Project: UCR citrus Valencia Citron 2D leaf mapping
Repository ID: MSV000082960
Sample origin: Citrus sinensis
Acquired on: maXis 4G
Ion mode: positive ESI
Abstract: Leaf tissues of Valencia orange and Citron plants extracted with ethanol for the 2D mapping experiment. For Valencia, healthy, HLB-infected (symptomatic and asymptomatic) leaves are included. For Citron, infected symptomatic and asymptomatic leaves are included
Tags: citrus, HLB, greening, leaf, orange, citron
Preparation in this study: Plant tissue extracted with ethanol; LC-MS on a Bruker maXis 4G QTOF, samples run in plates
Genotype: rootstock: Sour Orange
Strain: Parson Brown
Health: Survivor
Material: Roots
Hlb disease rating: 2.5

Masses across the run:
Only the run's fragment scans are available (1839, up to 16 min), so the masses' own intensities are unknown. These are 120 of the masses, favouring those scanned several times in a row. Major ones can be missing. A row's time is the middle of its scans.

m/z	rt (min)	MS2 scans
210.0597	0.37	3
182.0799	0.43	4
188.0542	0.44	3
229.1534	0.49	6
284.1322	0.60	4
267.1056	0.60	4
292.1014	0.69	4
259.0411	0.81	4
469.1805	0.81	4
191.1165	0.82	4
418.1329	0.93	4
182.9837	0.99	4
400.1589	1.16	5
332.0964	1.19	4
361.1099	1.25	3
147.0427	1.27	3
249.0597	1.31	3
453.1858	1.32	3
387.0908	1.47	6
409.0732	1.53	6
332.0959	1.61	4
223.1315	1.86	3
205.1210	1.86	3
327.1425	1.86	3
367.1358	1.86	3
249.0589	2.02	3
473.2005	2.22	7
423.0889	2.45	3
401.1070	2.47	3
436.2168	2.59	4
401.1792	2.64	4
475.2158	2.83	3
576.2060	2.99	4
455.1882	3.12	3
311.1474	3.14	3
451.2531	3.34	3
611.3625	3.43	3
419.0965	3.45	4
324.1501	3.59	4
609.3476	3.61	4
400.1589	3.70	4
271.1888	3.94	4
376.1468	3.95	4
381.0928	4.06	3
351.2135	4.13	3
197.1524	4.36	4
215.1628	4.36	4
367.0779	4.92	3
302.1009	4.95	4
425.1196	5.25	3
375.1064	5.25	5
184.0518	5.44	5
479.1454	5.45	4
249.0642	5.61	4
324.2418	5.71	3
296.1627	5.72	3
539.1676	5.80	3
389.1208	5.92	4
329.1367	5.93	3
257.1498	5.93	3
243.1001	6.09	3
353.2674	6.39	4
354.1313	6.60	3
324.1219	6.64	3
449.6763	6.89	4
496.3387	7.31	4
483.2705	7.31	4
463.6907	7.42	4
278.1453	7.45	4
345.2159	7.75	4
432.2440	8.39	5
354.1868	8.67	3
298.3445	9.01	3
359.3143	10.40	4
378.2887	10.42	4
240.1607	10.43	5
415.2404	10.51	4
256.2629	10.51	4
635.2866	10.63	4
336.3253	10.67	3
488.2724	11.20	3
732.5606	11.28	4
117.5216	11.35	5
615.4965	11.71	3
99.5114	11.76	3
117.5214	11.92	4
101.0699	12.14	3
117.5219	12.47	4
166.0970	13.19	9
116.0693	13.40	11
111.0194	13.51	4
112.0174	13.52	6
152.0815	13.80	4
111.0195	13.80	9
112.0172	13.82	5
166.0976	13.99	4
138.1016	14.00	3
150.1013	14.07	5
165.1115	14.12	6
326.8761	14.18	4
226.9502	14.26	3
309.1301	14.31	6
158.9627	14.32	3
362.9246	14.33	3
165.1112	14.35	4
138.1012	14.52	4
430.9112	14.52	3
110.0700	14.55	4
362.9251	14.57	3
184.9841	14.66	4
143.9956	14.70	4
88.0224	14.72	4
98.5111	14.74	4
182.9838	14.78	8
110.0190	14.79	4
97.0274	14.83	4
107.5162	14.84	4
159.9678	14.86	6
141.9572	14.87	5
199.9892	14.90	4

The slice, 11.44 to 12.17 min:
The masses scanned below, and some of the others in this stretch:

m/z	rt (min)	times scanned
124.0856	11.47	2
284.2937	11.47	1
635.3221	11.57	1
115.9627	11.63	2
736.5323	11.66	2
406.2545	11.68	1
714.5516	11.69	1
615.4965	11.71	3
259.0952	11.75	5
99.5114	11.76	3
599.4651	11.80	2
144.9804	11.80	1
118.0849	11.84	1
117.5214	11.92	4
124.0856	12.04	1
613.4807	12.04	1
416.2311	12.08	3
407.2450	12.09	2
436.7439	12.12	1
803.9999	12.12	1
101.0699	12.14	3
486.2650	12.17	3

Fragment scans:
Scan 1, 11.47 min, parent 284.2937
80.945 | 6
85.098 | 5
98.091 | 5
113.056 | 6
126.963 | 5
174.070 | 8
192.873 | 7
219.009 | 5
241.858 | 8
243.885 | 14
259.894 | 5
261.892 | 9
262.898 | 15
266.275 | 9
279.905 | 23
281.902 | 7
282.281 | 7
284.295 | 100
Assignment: Ion formula probably C18H38NO+.

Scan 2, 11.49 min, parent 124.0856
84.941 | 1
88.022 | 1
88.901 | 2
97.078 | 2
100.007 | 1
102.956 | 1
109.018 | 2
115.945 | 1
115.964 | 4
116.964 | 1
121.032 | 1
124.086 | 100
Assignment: Ion formula probably C6H10N3+. A better scan would help confirm this.

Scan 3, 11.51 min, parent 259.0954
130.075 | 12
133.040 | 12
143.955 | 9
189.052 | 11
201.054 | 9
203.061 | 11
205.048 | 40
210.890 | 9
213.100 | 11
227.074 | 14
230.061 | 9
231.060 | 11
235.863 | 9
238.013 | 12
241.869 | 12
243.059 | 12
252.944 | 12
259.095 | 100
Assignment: Ion formula probably C15H15O4+.

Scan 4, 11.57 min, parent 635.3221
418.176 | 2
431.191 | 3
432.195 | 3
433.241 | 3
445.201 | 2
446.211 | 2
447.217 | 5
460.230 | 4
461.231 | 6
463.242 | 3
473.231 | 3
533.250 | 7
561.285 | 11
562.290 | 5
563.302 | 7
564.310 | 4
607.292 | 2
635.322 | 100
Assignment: Mass differences fit C2H4 to 607.292. Formula: undetermined. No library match.

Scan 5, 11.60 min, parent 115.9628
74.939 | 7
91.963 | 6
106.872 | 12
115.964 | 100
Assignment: Reads as inorganic or metal-containing ion. A better scan would help confirm this. Estimated probability 0.77.

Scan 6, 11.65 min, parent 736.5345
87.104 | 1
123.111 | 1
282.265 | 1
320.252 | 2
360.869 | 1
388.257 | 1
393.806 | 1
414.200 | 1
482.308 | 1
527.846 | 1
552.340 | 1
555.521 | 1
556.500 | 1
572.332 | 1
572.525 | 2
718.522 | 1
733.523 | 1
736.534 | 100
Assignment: Ion formula C40H75NNaO9+; adduct and structure open. Another ion of the same compound would help confirm this.

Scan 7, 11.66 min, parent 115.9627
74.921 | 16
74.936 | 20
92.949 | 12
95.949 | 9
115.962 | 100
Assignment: Reads as inorganic or metal-containing ion. Estimated probability 0.80.

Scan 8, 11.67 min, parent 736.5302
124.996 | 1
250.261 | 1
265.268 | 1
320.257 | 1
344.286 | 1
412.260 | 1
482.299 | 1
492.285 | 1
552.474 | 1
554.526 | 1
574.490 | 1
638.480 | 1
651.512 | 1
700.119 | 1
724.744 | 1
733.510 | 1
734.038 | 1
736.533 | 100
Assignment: Ion formula C40H75NNaO9+; adduct and structure open. Another ion of the same compound would help confirm this. Estimated probability 0.96.
Peak formulas, by exact mass:
320.257 = C20H34NO2+
412.260 = C20H39NNaO6+
492.285 = C25H43NNaO7+
736.533 = C40H75NNaO9+ precursor

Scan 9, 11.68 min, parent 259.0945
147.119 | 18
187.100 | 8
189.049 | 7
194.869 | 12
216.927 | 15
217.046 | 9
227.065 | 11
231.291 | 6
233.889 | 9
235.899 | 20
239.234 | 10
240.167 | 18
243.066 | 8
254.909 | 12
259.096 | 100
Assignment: Ion formula C15H15O4+; adduct and structure open. A better scan would help confirm this.

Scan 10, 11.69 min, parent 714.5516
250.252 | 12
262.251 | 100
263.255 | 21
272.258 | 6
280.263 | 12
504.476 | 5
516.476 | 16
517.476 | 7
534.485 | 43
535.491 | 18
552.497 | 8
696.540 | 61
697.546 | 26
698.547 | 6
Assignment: A weak lead: HexCer 34:2;O3, C40H75NO9, [M+H]+. Estimated probability 0.52.
Peak formulas, by exact mass:
250.252 = C17H32N+
262.251 = C18H32N+
272.258 = C16H34NO2+
280.263 = C18H34NO+
504.476 = C33H62NO2+
516.476 = C34H62NO2+
534.485 = C34H64NO3+
552.497 = C34H66NO4+
696.540 = C40H74NO8+

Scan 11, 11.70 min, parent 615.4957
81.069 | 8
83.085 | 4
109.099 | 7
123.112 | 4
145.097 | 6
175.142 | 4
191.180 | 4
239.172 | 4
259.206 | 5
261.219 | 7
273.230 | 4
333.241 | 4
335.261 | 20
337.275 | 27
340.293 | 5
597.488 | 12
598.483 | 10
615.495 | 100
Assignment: Ion formula C39H67O5+; adduct and structure open.

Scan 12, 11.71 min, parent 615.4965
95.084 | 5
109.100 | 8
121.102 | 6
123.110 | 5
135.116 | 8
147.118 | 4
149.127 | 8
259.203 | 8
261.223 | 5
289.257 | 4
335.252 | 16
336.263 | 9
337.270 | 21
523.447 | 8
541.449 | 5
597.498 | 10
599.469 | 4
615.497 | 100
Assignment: Ion formula probably C39H67O5+.

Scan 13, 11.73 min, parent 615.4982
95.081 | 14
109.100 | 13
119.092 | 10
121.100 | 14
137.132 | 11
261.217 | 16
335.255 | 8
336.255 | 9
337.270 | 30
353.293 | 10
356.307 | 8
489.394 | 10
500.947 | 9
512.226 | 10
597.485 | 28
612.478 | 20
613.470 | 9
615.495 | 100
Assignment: Ion formula probably C39H67O5+.

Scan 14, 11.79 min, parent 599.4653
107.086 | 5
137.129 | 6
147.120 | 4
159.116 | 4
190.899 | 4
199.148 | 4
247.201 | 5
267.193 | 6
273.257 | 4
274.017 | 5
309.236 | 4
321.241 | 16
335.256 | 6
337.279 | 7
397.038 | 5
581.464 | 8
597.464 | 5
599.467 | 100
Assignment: Ion formula C38H63O5+; adduct and structure open. A better scan would help confirm this.

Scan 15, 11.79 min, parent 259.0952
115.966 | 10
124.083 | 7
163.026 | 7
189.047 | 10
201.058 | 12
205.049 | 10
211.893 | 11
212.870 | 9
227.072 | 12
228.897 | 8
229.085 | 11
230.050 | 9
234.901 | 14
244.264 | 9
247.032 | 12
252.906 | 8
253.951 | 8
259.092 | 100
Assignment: Ion formula C15H15O4+; adduct and structure open. A better scan would help confirm this.

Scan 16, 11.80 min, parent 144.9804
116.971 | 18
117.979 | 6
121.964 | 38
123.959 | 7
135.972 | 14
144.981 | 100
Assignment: Ion formula probably C2H7ClO3P+. A better scan would help confirm this.

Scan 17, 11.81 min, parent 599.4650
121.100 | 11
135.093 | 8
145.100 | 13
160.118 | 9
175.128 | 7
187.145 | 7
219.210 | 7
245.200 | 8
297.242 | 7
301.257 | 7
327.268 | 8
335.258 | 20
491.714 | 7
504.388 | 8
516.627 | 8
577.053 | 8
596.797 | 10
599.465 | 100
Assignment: Ion formula C38H63O5+; adduct and structure open. A better scan would help confirm this.

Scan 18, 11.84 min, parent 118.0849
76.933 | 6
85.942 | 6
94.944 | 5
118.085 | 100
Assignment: Ion formula probably C5H12NO2+. A better scan would help confirm this.

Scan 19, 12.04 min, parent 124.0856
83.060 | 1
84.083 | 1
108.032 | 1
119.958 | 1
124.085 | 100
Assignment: Ion formula C6H10N3+; adduct and structure open. A better scan would help confirm this.

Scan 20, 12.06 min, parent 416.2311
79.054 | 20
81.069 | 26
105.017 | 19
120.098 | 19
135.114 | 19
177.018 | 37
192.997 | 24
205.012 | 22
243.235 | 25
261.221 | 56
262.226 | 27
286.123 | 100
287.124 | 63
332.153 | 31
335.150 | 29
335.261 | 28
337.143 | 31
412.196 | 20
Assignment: Low-mass fragments fit 105.017 C3H5O4+, 79.054 C6H7+. Formula: undetermined. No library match.

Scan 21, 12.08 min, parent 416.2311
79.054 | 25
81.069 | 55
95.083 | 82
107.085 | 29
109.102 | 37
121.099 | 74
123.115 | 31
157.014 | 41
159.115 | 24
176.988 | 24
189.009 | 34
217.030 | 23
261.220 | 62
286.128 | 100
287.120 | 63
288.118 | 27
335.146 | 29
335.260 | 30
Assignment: Low-mass fragments fit 109.102 C8H13+, 107.085 C8H11+, 81.069 C6H9+, 79.054 C6H7+. Formula: undetermined. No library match.

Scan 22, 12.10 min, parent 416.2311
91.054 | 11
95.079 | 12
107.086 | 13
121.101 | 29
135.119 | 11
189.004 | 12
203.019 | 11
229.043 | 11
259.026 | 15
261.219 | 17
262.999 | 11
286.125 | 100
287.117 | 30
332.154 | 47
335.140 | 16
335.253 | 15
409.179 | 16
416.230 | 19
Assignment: Low-mass fragments fit 121.101 C9H13+, 107.086 C8H11+, 91.054 C7H7+. Formula: undetermined. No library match.

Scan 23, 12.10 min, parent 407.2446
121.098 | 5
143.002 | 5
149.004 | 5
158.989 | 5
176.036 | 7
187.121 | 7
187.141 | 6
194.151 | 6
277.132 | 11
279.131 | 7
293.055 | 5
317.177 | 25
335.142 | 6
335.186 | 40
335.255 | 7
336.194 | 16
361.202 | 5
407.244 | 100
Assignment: Mass differences fit C2H6O to 361.202. Formula: undetermined. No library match.

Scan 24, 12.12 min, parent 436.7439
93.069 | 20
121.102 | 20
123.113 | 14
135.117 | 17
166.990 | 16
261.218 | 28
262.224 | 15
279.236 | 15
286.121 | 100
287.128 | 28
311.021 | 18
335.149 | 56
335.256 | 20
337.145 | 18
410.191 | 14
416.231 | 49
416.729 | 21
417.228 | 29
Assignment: Low-mass fragments fit 93.069 C7H9+. Formula: undetermined. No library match.

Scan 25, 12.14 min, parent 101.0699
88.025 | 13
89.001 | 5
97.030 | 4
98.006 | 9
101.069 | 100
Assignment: Ion formula probably C4H9N2O+. A better scan would help confirm this.

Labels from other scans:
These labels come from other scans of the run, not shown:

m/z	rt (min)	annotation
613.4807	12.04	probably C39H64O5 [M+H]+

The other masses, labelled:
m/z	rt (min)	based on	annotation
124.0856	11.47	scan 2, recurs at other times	tentatively C6H10N3+ (perhaps background, or a peak's tail)
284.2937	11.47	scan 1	tentatively C18H38NO+
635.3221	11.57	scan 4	unknown
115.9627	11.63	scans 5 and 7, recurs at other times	probably an inorganic or metal-containing ion (perhaps background, or a peak's tail)
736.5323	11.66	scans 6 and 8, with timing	probably [M+Na]+ of the molecule that gives 714.5516 (tentatively HexCer 34:2;O3)
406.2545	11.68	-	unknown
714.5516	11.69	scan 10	tentatively HexCer 34:2;O3, C40H75NO9 [M+H]+
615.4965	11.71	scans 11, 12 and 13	probably C39H67O5+
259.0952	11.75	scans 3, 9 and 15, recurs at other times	tentatively C15H15O4+ (perhaps background, or a peak's tail)
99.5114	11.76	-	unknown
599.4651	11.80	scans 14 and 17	probably C38H63O5+
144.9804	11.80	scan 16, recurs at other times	tentatively C2H7ClO3P+ (perhaps background, or a peak's tail)
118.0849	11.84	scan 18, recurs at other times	tentatively C5H12NO2+ (perhaps background, or a peak's tail)
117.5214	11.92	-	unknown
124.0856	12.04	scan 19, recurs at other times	probably C6H10N3+ (perhaps background, or a peak's tail)
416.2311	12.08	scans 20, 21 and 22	unknown
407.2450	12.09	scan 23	unknown
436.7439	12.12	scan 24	unknown
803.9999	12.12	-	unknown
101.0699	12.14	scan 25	tentatively C4H9N2O+
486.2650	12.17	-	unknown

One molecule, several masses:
- At 11.69 min, 2 masses probably come from one molecule, tentatively HexCer 34:2;O3 (C40H75NO9): 714.5516 [M+H]+ and 736.5323 [M+Na]+.